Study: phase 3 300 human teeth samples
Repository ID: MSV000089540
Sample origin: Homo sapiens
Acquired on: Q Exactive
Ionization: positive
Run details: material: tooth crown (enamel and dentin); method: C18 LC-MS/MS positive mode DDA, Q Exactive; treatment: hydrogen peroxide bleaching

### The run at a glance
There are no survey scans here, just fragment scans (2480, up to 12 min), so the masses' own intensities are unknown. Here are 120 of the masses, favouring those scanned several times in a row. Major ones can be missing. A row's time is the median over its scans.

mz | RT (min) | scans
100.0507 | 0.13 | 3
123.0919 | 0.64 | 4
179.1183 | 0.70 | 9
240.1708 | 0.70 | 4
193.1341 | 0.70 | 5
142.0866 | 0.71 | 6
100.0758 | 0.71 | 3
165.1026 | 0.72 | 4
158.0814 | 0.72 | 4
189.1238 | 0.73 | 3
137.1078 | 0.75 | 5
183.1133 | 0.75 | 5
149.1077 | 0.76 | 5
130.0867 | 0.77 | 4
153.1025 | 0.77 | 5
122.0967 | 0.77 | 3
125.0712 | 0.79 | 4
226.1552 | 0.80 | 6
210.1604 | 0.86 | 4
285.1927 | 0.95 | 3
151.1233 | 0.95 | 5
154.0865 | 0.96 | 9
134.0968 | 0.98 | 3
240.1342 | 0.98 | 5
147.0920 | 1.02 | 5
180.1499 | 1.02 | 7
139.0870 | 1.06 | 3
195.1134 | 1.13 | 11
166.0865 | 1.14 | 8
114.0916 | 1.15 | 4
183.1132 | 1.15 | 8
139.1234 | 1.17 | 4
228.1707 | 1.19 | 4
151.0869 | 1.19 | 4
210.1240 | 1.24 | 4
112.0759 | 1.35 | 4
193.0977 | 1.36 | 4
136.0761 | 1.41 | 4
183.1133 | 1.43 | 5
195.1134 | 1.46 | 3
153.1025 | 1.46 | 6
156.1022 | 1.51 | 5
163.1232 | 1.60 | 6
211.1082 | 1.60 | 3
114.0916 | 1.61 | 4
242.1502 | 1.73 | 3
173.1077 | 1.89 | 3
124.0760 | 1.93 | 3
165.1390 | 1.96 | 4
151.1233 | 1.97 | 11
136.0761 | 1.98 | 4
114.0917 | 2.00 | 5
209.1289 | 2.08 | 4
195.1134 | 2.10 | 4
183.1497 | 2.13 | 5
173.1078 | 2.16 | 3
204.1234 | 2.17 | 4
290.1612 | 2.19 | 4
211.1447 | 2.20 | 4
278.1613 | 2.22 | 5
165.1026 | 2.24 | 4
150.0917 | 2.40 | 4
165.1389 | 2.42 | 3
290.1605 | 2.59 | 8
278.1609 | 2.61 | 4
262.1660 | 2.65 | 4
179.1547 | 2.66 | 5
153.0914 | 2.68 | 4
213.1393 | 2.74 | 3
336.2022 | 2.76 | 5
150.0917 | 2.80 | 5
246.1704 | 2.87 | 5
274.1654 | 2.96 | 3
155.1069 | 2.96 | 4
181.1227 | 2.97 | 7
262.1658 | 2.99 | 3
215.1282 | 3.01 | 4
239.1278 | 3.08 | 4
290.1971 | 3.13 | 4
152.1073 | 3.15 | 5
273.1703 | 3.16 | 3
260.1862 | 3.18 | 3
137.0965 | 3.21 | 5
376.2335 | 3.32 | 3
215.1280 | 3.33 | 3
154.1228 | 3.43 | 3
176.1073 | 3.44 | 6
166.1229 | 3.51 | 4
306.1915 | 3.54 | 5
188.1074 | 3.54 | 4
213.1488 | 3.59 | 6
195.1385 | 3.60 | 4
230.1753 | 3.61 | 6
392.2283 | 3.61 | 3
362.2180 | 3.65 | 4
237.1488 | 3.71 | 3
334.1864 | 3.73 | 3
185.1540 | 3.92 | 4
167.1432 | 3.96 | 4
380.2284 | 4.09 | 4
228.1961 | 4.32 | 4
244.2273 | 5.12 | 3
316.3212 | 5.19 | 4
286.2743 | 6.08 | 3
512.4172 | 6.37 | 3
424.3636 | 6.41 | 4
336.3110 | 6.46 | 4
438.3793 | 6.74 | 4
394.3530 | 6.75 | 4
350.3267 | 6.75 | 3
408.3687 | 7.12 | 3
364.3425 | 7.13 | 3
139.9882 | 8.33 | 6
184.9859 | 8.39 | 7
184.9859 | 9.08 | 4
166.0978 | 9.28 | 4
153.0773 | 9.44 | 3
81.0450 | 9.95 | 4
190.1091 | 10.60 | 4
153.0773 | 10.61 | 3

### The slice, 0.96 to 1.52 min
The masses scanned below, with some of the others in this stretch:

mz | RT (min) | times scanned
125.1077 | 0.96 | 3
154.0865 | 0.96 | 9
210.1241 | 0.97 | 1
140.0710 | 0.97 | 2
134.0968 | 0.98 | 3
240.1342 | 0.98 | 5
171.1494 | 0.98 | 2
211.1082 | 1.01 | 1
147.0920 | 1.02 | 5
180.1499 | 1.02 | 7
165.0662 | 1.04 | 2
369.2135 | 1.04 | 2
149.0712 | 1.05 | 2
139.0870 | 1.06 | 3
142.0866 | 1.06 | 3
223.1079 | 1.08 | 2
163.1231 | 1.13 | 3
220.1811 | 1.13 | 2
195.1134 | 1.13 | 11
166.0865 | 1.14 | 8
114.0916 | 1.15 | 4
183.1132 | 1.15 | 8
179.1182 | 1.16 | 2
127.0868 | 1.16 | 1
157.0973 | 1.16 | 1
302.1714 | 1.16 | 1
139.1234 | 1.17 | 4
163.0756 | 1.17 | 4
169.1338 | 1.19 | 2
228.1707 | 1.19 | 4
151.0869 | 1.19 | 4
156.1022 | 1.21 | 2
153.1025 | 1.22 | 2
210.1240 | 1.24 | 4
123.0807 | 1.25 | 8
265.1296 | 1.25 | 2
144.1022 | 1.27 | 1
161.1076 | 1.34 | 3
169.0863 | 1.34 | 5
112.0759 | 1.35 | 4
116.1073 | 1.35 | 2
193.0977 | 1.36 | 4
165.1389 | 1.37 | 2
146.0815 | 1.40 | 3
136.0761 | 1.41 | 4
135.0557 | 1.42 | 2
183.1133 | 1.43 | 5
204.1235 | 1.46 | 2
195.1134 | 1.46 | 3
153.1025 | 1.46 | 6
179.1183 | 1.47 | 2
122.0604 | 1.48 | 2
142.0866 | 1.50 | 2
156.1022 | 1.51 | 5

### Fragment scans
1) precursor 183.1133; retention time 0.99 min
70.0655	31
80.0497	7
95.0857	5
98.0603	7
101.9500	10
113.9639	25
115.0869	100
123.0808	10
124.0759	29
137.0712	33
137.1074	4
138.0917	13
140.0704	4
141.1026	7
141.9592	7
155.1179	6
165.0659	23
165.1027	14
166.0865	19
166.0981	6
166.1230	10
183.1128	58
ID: The ion is C9H15N2O2+. A better scan would help confirm this.
Peak assignments: m/z 70.0655 C4H8N+ (C5H7NO2 lost); m/z 80.0497 C5H6N+ (C4H9NO2 lost); m/z 95.0857 C7H11+ (C2H4N2O2 lost); m/z 98.0603 C5H8NO+ (C4H7NO lost); m/z 115.0869 C5H11N2O+ (C4H4O lost); m/z 124.0759 C7H10NO+ (C2H5NO lost); m/z 137.0712 C7H9N2O+ (C2H6O lost); m/z 137.1074 C8H13N2+ (CH2O2 lost); m/z 138.0917 C8H12NO+ (CH3NO lost); m/z 140.0704 C7H10NO2+ (C2H5N lost); m/z 141.1026 C7H13N2O+ (C2H2O lost); m/z 155.1179 C8H15N2O+ (CO lost); m/z 165.1027 C9H13N2O+ (H2O lost); m/z 166.0865 C9H12NO2+ (NH3 lost); m/z 183.1128 precursor

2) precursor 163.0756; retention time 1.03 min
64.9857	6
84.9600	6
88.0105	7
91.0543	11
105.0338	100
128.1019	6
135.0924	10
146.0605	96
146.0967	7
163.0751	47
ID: The ion is C10H11O2+.
Peak assignments: m/z 91.0543 C7H7+ (C3H4O2 lost); m/z 105.0338 C7H5O+ (C3H6O lost); m/z 163.0751 precursor
Structure candidates for C10H10O2 [M+H]+, most likely first: Benzoylacetone, CC(=O)CC(=O)c1ccccc1 (0.27); Allyl benzoate, C=CCOC(=O)c1ccccc1 (0.06); not listed (0.67)

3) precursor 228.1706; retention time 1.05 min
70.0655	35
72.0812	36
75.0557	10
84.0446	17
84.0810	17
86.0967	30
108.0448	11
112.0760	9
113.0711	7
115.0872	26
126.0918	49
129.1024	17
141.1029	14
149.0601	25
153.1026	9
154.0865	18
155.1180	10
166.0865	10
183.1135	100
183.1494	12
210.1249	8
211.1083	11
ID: Tentative composition C11H22N3O2+.
Peak assignments: m/z 70.0655 C4H8N+ (C7H14N2O2 lost); m/z 72.0812 C4H10N+ (C7H12N2O2 lost); m/z 75.0557 C2H7N2O+ (C9H15NO lost); m/z 84.0446 C4H6NO+ (C7H16N2O lost); m/z 84.0810 C5H10N+ (C6H12N2O2 lost); m/z 86.0967 C5H12N+ (C6H10N2O2 lost); m/z 108.0448 C6H6NO+; m/z 112.0760 C6H10NO+ (C5H12N2O lost); m/z 113.0711 C5H9N2O+ (C6H13NO lost); m/z 115.0872 C5H11N2O+ (C6H11NO lost); m/z 126.0918 C7H12NO+ (C4H10N2O lost); m/z 129.1024 C6H13N2O+ (C5H9NO lost); m/z 141.1029 C7H13N2O+ (C4H9NO lost); m/z 153.1026 C8H13N2O+ (C3H9NO lost); m/z 154.0865 C8H12NO2+ (C3H10N2 lost); m/z 155.1180 C8H15N2O+ (C3H7NO lost); m/z 183.1135 C9H15N2O2+ (C2H7N lost); m/z 183.1494 C10H19N2O+ (CH3NO lost)

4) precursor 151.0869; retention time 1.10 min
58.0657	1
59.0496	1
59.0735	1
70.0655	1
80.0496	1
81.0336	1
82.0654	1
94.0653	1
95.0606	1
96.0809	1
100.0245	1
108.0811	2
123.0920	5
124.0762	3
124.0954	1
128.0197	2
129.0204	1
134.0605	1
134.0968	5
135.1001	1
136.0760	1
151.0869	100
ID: Ion C8H11N2O+, likely [M+H]+ of C8H10N2O; structure open.
Peak assignments: m/z 58.0657 C3H8N+ (C5H3NO lost); m/z 59.0496 C3H7O+ (C5H4N2 lost); m/z 70.0655 C4H8N+ (C4H3NO lost); m/z 80.0496 C5H6N+ (C3H5NO lost); m/z 81.0336 C5H5O+ (C3H6N2 lost); m/z 82.0654 C5H8N+ (C3H3NO lost); m/z 94.0653 C6H8N+ (C2H3NO lost); m/z 95.0606 C5H7N2+ (C3H4O lost); m/z 96.0809 C6H10N+ (C2HNO lost); m/z 108.0811 C7H10N+ (HNCO lost); m/z 124.0762 C7H10NO+ (HCN lost); m/z 134.0605 C8H8NO+ (NH3 lost); m/z 151.0869 precursor

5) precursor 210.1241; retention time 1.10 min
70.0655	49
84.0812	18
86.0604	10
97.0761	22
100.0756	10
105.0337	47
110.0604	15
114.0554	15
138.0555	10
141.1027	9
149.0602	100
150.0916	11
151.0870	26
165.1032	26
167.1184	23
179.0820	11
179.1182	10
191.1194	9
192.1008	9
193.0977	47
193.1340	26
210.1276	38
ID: The ion is C10H16N3O2+.
Peak assignments: m/z 70.0655 C4H8N+ (C6H8N2O2 lost); m/z 84.0812 C5H10N+ (C5H6N2O2 lost); m/z 86.0604 C4H8NO+ (C6H8N2O lost); m/z 97.0761 C5H9N2+ (C5H7NO2 lost); m/z 100.0756 C5H10NO+ (C5H6N2O lost); m/z 105.0337 C7H5O+ (C3H11N3O lost); m/z 110.0604 C6H8NO+ (C4H8N2O lost); m/z 114.0554 C5H8NO2+ (C5H8N2 lost); m/z 138.0555 C7H8NO2+ (C3H8N2 lost); m/z 141.1027 C7H13N2O+ (C3H3NO lost); m/z 149.0602 C9H9O2+ (CH7N3 lost); m/z 150.0916 C9H12NO+ (CH4N2O lost); m/z 151.0870 C8H11N2O+ (C2H5NO lost); m/z 165.1032 C9H13N2O+ (CH3NO lost); m/z 167.1184 C9H15N2O+ (HNCO lost); m/z 179.0820 C9H11N2O2+ (CH5N lost); m/z 193.0977 C10H13N2O2+ (NH3 lost)

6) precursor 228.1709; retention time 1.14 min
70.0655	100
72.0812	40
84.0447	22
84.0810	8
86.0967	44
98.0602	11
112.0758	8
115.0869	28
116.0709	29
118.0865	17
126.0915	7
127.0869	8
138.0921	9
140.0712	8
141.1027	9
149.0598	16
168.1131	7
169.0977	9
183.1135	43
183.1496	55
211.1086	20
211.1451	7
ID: The ion is C11H22N3O2+.
Peak assignments: m/z 70.0655 C4H8N+ (C7H14N2O2 lost); m/z 72.0812 C4H10N+ (C7H12N2O2 lost); m/z 84.0447 C4H6NO+ (C7H16N2O lost); m/z 84.0810 C5H10N+ (C6H12N2O2 lost); m/z 86.0967 C5H12N+ (C6H10N2O2 lost); m/z 98.0602 C5H8NO+ (C6H14N2O lost); m/z 112.0758 C6H10NO+ (C5H12N2O lost); m/z 115.0869 C5H11N2O+ (C6H11NO lost); m/z 116.0709 C5H10NO2+ (C6H12N2 lost); m/z 118.0865 C5H12NO2+ (C6H10N2 lost); m/z 126.0915 C7H12NO+ (C4H10N2O lost); m/z 127.0869 C6H11N2O+ (C5H11NO lost); m/z 138.0921 C8H12NO+ (C3H10N2O lost); m/z 140.0712 C7H10NO2+ (C4H12N2 lost); m/z 141.1027 C7H13N2O+ (C4H9NO lost); m/z 168.1131 C8H14N3O+ (C3H8O lost); m/z 169.0977 C8H13N2O2+ (C3H9N lost); m/z 183.1135 C9H15N2O2+ (C2H7N lost); m/z 183.1496 C10H19N2O+ (CH3NO lost); m/z 211.1451 C11H19N2O2+ (NH3 lost)

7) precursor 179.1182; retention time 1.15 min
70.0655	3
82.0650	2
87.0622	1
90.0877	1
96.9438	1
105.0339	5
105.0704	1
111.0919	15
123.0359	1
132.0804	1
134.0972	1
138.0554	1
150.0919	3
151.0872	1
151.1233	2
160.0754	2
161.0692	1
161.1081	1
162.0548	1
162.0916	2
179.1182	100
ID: The ion is C10H15N2O+.
Peak assignments: m/z 70.0655 C4H8N+ (C6H7NO lost); m/z 82.0650 C5H8N+ (C5H7NO lost); m/z 105.0339 C7H5O+ (C3H10N2 lost); m/z 105.0704 C8H9+ (C2H6N2O lost); m/z 111.0919 C6H11N2+ (C4H4O lost); m/z 132.0804 C9H10N+ (CH5NO lost); m/z 134.0972 C9H12N+ (CH3NO lost); m/z 150.0919 C9H12NO+ (CH3N lost); m/z 151.0872 C8H11N2O+ (C2H4 lost); m/z 151.1233 C9H15N2+ (CO lost); m/z 161.1081 C10H13N2+ (H2O lost); m/z 162.0916 C10H12NO+ (NH3 lost); m/z 179.1182 precursor

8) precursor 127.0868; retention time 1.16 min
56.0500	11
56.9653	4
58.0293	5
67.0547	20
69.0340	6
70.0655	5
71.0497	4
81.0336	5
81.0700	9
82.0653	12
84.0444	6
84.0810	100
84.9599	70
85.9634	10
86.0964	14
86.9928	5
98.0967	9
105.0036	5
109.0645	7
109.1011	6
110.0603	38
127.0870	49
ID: The ion is C6H11N2O+.
Peak assignments: m/z 56.0500 C3H6N+ (C3H5NO lost); m/z 58.0293 C2H4NO+ (C4H7N lost); m/z 67.0547 C5H7+ (CH4N2O lost); m/z 69.0340 C4H5O+ (C2H6N2 lost); m/z 70.0655 C4H8N+ (C2H3NO lost); m/z 71.0497 C4H7O+ (C2H4N2 lost); m/z 81.0336 C5H5O+ (CH6N2 lost); m/z 82.0653 C5H8N+ (CH3NO lost); m/z 84.0444 C4H6NO+ (C2H5N lost); m/z 84.0810 C5H10N+ (HNCO lost); m/z 110.0603 C6H8NO+ (NH3 lost); m/z 127.0870 precursor

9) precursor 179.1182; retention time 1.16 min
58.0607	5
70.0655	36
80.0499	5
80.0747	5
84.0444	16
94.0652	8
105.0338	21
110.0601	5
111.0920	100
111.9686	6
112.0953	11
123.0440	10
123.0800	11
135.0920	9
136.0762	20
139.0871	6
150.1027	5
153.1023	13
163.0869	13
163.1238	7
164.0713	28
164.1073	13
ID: The ion is C10H15N2O+.
Peak assignments: m/z 70.0655 C4H8N+ (C6H7NO lost); m/z 80.0499 C5H6N+ (C5H9NO lost); m/z 84.0444 C4H6NO+ (C6H9N lost); m/z 94.0652 C6H8N+ (C4H7NO lost); m/z 105.0338 C7H5O+ (C3H10N2 lost); m/z 110.0601 C6H8NO+ (C4H7N lost); m/z 111.0920 C6H11N2+ (C4H4O lost); m/z 135.0920 C8H11N2+ (C2H4O lost); m/z 136.0762 C8H10NO+ (C2H5N lost); m/z 139.0871 C7H11N2O+ (C3H4 lost); m/z 153.1023 C8H13N2O+ (C2H2 lost); m/z 163.0869 C9H11N2O+ (CH4 lost)

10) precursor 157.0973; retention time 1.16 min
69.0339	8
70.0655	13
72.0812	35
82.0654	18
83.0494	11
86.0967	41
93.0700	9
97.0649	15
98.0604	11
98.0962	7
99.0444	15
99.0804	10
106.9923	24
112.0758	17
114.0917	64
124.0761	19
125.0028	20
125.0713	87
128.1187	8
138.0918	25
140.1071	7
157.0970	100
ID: Ion C7H13N2O2+, likely [M+H]+ of C7H12N2O2; structure open.
Peak assignments: m/z 69.0339 C4H5O+ (C3H8N2O lost); m/z 70.0655 C4H8N+ (C3H5NO2 lost); m/z 72.0812 C4H10N+ (C3H3NO2 lost); m/z 82.0654 C5H8N+ (C2H5NO2 lost); m/z 83.0494 C5H7O+ (C2H6N2O lost); m/z 86.0967 C5H12N+ (C2HNO2 lost); m/z 97.0649 C6H9O+ (CH4N2O lost); m/z 98.0604 C5H8NO+ (C2H5NO lost); m/z 98.0962 C6H12N+ (CHNO2 lost); m/z 99.0444 C5H7O2+ (C2H6N2 lost); m/z 99.0804 C6H11O+ (CH2N2O lost); m/z 112.0758 C6H10NO+ (CH3NO lost); m/z 114.0917 C6H12NO+ (HNCO lost); m/z 125.0713 C6H9N2O+ (CH4O lost); m/z 157.0970 precursor
Structure candidates for C7H12N2O2 [M+H]+, most likely first: ectylurea, CC=C(CC)C(=O)NC(N)=O (0.16); not listed (0.84)

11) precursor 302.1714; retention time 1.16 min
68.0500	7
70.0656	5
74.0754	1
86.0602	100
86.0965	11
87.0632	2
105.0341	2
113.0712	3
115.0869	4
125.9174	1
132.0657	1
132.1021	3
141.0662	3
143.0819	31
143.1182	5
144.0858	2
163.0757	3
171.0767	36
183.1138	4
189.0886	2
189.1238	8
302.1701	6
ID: Ion C13H24N3O5+, likely [M+H]+ of C13H23N3O5; structure open. Likely class: Carboxylic acids and derivatives.
Peak assignments: m/z 68.0500 C4H6N+; m/z 70.0656 C4H8N+; m/z 86.0602 C4H8NO+; m/z 86.0965 C5H12N+; m/z 115.0869 C5H11N2O+ (C8H13NO4 lost); m/z 143.0819 C6H11N2O2+ (C7H13NO3 lost); m/z 143.1182 C7H15N2O+ (C6H9NO4 lost); m/z 171.0767 C7H11N2O3+ (C6H13NO2 lost); m/z 189.1238 C8H17N2O3+ (C5H7NO2 lost); m/z 302.1701 precursor
Structure candidates for C13H23N3O5 [M+H]+, most likely first: CC(C)CC(NC(=O)CNC(=O)C1CC(O)CN1)C(=O)O (in silico) (0.10); CCC(C)C(NC(=O)CNC(=O)C1CC(O)CN1)C(=O)O (in silico) (0.06); not listed (0.84)

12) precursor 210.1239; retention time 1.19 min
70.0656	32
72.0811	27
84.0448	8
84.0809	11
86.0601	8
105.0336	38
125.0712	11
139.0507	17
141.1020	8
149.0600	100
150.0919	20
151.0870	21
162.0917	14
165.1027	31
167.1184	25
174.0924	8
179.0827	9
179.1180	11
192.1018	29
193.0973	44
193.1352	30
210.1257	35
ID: The ion is C10H16N3O2+.
Peak assignments: m/z 70.0656 C4H8N+ (C6H8N2O2 lost); m/z 72.0811 C4H10N+ (C6H6N2O2 lost); m/z 84.0448 C4H6NO+ (C6H10N2O lost); m/z 84.0809 C5H10N+ (C5H6N2O2 lost); m/z 86.0601 C4H8NO+ (C6H8N2O lost); m/z 105.0336 C7H5O+ (C3H11N3O lost); m/z 125.0712 C6H9N2O+ (C4H7NO lost); m/z 139.0507 C6H7N2O2+ (C4H9N lost); m/z 141.1020 C7H13N2O+ (C3H3NO lost); m/z 149.0600 C9H9O2+ (CH7N3 lost); m/z 150.0919 C9H12NO+ (CH4N2O lost); m/z 151.0870 C8H11N2O+ (C2H5NO lost); m/z 165.1027 C9H13N2O+ (CH3NO lost); m/z 167.1184 C9H15N2O+ (HNCO lost); m/z 179.0827 C9H11N2O2+ (CH5N lost); m/z 193.0973 C10H13N2O2+ (NH3 lost); m/z 210.1257 precursor

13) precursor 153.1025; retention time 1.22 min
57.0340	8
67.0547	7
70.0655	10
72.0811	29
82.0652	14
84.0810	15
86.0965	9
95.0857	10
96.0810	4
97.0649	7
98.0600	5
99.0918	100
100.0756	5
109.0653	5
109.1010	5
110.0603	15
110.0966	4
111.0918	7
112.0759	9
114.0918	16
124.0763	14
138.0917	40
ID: The ion is C8H13N2O+.
Peak assignments: m/z 57.0340 C3H5O+ (C5H8N2 lost); m/z 67.0547 C5H7+ (C3H6N2O lost); m/z 70.0655 C4H8N+ (C4H5NO lost); m/z 72.0811 C4H10N+ (C4H3NO lost); m/z 82.0652 C5H8N+ (C3H5NO lost); m/z 84.0810 C5H10N+ (C3H3NO lost); m/z 86.0965 C5H12N+ (C3HNO lost); m/z 95.0857 C7H11+ (CH2N2O lost); m/z 97.0649 C6H9O+ (C2H4N2 lost); m/z 98.0600 C5H8NO+ (C3H5N lost); m/z 99.0918 C5H11N2+ (C3H2O lost); m/z 100.0756 C5H10NO+ (C3H3N lost); m/z 109.0653 C7H9O+ (CH4N2 lost); m/z 110.0603 C6H8NO+ (C2H5N lost); m/z 110.0966 C7H12N+ (HNCO lost); m/z 111.0918 C6H11N2+ (C2H2O lost); m/z 112.0759 C6H10NO+ (C2H3N lost); m/z 114.0918 C6H12NO+ (C2HN lost); m/z 124.0763 C7H10NO+ (CH3N lost)

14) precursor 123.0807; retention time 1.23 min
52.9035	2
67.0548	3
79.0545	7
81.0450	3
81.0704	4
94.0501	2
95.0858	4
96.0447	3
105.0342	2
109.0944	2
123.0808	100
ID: The ion is C8H11O+.
Peak assignments: m/z 67.0548 C5H7+ (C3H4O lost); m/z 79.0545 C6H7+ (C2H4O lost); m/z 81.0704 C6H9+ (C2H2O lost); m/z 95.0858 C7H11+ (CO lost)
Structure candidates for C8H10O [M+H]+, most likely first: 3-cyclopent-2-en-1-ylprop-2-enal, O=CC=CC1C=CCC1 (0.08); 3-cyclopenta-1,3-dien-1-ylpropanal, O=CCCC1=CC=CC1 (0.04); dispiro[2.0.24.13]heptane-7-carbaldehyde, O=CC1C2(CC2)C12CC2 (0.03); not listed (0.85)

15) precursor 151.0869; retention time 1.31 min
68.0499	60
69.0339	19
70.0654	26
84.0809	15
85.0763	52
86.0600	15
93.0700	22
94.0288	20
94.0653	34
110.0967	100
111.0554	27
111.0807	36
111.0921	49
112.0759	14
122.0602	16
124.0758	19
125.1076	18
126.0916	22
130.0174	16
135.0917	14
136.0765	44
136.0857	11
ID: Tentative composition C8H11N2O+.
Peak assignments: m/z 68.0499 C4H6N+ (C4H5NO lost); m/z 69.0339 C4H5O+ (C4H6N2 lost); m/z 70.0654 C4H8N+ (C4H3NO lost); m/z 84.0809 C5H10N+ (C3HNO lost); m/z 85.0763 C4H9N2+ (C4H2O lost); m/z 86.0600 C4H8NO+ (C4H3N lost); m/z 93.0700 C7H9+ (CH2N2O lost); m/z 94.0288 C5H4NO+ (C3H7N lost); m/z 94.0653 C6H8N+ (C2H3NO lost); m/z 111.0554 C5H7N2O+ (C3H4 lost); m/z 111.0807 C7H11O+ (CN2 lost); m/z 112.0759 C6H10NO+ (C2HN lost); m/z 122.0602 C7H8NO+ (CH3N lost); m/z 124.0758 C7H10NO+ (HCN lost)

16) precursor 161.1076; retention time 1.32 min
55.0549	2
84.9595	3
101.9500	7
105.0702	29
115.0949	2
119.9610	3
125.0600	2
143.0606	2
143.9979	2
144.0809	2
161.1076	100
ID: The ion is C10H13N2+. A better scan would help confirm this.
Peak assignments: m/z 55.0549 C4H7+ (C6H6N2 lost); m/z 105.0702 C8H9+ (C2H4N2 lost); m/z 144.0809 C10H10N+ (NH3 lost); m/z 161.1076 precursor
Structure candidates, most likely first: glycinexylidide, Cc1cccc(C)c1NC(=O)CN as [M+H-H2O]+ (0.22); N-methyl-N'-(2-phenylethyl)methanediimine, CN=C=NCCc1ccccc1 as [M+H]+ (0.04); not listed (0.74)

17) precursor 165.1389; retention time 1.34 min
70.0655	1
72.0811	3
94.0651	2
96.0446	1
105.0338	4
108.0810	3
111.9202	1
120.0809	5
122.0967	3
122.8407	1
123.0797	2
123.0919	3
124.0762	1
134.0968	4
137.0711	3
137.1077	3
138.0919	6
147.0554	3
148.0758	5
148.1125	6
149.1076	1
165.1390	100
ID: Tentative composition C10H17N2+.
Peak assignments: m/z 70.0655 C4H8N+ (C6H9N lost); m/z 72.0811 C4H10N+ (C6H7N lost); m/z 94.0651 C6H8N+ (C4H9N lost); m/z 108.0810 C7H10N+ (C3H7N lost); m/z 120.0809 C8H10N+ (C2H7N lost); m/z 122.0967 C8H12N+ (C2H5N lost); m/z 134.0968 C9H12N+ (CH5N lost); m/z 137.1077 C8H13N2+ (C2H4 lost); m/z 148.1125 C10H14N+ (NH3 lost); m/z 149.1076 C9H13N2+ (CH4 lost); m/z 165.1390 precursor

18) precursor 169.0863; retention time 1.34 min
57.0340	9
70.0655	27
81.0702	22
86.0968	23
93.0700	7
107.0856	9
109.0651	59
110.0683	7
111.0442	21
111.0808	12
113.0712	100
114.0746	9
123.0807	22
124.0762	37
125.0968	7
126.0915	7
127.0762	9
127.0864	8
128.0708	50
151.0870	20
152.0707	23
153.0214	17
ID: Neutral losses: C2H4O2 to 109.0651. Low-mass fragments fit 128.0708 C6H10NO2+, 127.0762 C7H11O2+, 125.0968 C8H13O+, 124.0762 C7H10NO+, 113.0712 C5H9N2O+, 111.0808 C7H11O+, 111.0442 C6H7O2+, 109.0651 C7H9O+, 107.0856 C8H11+, 93.0700 C7H9+, 81.0702 C6H9+, 57.0340 C3H5O+.

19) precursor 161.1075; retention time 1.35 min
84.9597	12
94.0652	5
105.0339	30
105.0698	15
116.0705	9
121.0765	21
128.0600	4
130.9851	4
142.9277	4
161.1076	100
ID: Tentative composition C10H13N2+.

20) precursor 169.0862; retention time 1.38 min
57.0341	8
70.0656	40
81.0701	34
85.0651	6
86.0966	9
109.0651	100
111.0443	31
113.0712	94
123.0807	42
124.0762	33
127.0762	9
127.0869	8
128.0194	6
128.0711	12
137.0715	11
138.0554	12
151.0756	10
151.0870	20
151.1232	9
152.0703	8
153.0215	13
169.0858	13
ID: Neutral losses: H2O to 151.0756, C2H4O2 to 109.0651. Low-mass fragments fit 138.0554 C7H8NO2+, 137.0715 C7H9N2O+, 128.0711 C6H10NO2+, 127.0869 C6H11N2O+, 127.0762 C7H11O2+, 124.0762 C7H10NO+, 113.0712 C5H9N2O+, 111.0443 C6H7O2+, 109.0651 C7H9O+, 85.0651 C5H9O+, 81.0701 C6H9+, 57.0341 C3H5O+.

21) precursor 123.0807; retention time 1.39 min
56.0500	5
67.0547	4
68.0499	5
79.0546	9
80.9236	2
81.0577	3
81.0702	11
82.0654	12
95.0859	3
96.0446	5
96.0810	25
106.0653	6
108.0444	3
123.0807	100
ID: Ion C8H11O+, likely [M+H]+ of C8H10O; structure open.

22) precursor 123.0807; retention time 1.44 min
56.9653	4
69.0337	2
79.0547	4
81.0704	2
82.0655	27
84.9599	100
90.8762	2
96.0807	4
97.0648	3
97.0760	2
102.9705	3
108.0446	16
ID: Tentative composition C8H11O+. A better scan would help confirm this. Much of the strong signal is not assigned to this ion.

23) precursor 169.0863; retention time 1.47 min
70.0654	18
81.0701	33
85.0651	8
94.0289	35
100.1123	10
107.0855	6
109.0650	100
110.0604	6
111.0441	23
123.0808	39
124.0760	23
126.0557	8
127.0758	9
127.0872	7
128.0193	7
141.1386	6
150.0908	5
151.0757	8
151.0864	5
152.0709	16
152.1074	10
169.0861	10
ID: Neutral losses: C2H4O2 to 109.0650. Low-mass fragments fit 127.0872 C6H11N2O+, 127.0758 C7H11O2+, 126.0557 C6H8NO2+, 124.0760 C7H10NO+, 111.0441 C6H7O2+, 110.0604 C6H8NO+, 109.0650 C7H9O+, 107.0855 C8H11+, 94.0289 C5H4NO+, 85.0651 C5H9O+, 81.0701 C6H9+.

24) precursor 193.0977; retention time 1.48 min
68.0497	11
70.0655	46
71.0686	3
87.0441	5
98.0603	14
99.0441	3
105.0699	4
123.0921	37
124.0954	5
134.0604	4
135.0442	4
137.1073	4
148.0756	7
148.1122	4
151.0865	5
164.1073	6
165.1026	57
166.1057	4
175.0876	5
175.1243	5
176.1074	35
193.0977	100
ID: Tentative composition C10H13N2O2+. A better scan would help confirm this.
Peak assignments: m/z 68.0497 C4H6N+ (C6H7NO2 lost); m/z 70.0655 C4H8N+ (C6H5NO2 lost); m/z 87.0441 C4H7O2+ (C6H6N2 lost); m/z 98.0603 C5H8NO+ (C5H5NO lost); m/z 99.0441 C5H7O2+ (C5H6N2 lost); m/z 105.0699 C8H9+ (C2H4N2O2 lost); m/z 134.0604 C8H8NO+ (C2H5NO lost); m/z 135.0442 C8H7O2+ (C2H6N2 lost); m/z 137.1073 C8H13N2+ (C2O2 lost); m/z 148.0756 C9H10NO+ (CH3NO lost); m/z 151.0865 C8H11N2O+ (C2H2O lost); m/z 165.1026 C9H13N2O+ (CO lost); m/z 175.0876 C10H11N2O+ (H2O lost); m/z 193.0977 precursor

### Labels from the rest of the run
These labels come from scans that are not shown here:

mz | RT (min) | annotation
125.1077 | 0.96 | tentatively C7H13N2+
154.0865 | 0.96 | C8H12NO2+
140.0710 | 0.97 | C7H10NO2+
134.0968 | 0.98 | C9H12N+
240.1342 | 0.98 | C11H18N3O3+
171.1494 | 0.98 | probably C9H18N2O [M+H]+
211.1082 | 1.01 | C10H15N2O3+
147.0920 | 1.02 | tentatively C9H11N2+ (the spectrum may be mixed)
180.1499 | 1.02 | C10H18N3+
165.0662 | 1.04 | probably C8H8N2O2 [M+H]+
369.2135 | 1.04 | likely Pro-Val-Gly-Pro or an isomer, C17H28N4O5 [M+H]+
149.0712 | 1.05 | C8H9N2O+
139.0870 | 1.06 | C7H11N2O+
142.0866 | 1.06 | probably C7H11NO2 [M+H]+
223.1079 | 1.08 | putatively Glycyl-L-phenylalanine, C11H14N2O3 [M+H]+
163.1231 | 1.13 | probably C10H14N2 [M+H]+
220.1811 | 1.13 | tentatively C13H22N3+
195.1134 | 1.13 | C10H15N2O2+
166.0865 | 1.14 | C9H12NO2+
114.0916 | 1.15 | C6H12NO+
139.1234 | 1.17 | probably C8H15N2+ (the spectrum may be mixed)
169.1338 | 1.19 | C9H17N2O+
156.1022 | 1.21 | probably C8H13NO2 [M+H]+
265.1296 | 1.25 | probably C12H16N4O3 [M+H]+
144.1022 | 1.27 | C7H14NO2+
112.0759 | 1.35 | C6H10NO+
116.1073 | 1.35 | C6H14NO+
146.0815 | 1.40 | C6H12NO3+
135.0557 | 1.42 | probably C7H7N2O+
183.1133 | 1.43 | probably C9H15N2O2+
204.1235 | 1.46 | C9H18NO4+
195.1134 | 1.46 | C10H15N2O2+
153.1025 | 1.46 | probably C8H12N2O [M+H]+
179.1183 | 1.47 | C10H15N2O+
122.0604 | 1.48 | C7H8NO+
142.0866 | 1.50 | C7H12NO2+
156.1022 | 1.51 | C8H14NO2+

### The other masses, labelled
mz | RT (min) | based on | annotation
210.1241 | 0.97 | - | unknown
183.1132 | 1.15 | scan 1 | probably C9H15N2O2+
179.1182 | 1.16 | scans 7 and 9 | C10H15N2O+
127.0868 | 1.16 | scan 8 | C6H11N2O+
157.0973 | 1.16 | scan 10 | probably C7H12N2O2 [M+H]+
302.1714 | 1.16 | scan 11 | probably C13H23N3O5 [M+H]+
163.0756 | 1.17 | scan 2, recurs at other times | C10H11O2+ (perhaps background, or a peak's tail)
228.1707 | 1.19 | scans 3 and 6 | tentatively C11H22N3O2+
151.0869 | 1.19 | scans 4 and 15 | probably C8H10N2O [M+H]+
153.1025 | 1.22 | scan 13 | C8H13N2O+
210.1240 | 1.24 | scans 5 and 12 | C10H16N3O2+
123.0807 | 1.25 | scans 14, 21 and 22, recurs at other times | probably C8H10O [M+H]+ (perhaps background, or a peak's tail)
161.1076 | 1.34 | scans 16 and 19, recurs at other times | probably C10H13N2+ (perhaps background, or a peak's tail)
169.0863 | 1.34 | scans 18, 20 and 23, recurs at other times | unknown (perhaps background, or a peak's tail)
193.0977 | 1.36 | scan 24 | tentatively C10H13N2O2+
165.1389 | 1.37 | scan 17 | tentatively C10H17N2+
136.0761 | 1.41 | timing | probably [M+H-NH3]+ of the molecule that gives 153.1025 (C8H12N2O)

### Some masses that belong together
- At 1.46 min, 2 masses probably come from one molecule, C8H12N2O: 153.1025 [M+H]+ and 136.0761 [M+H-NH3]+.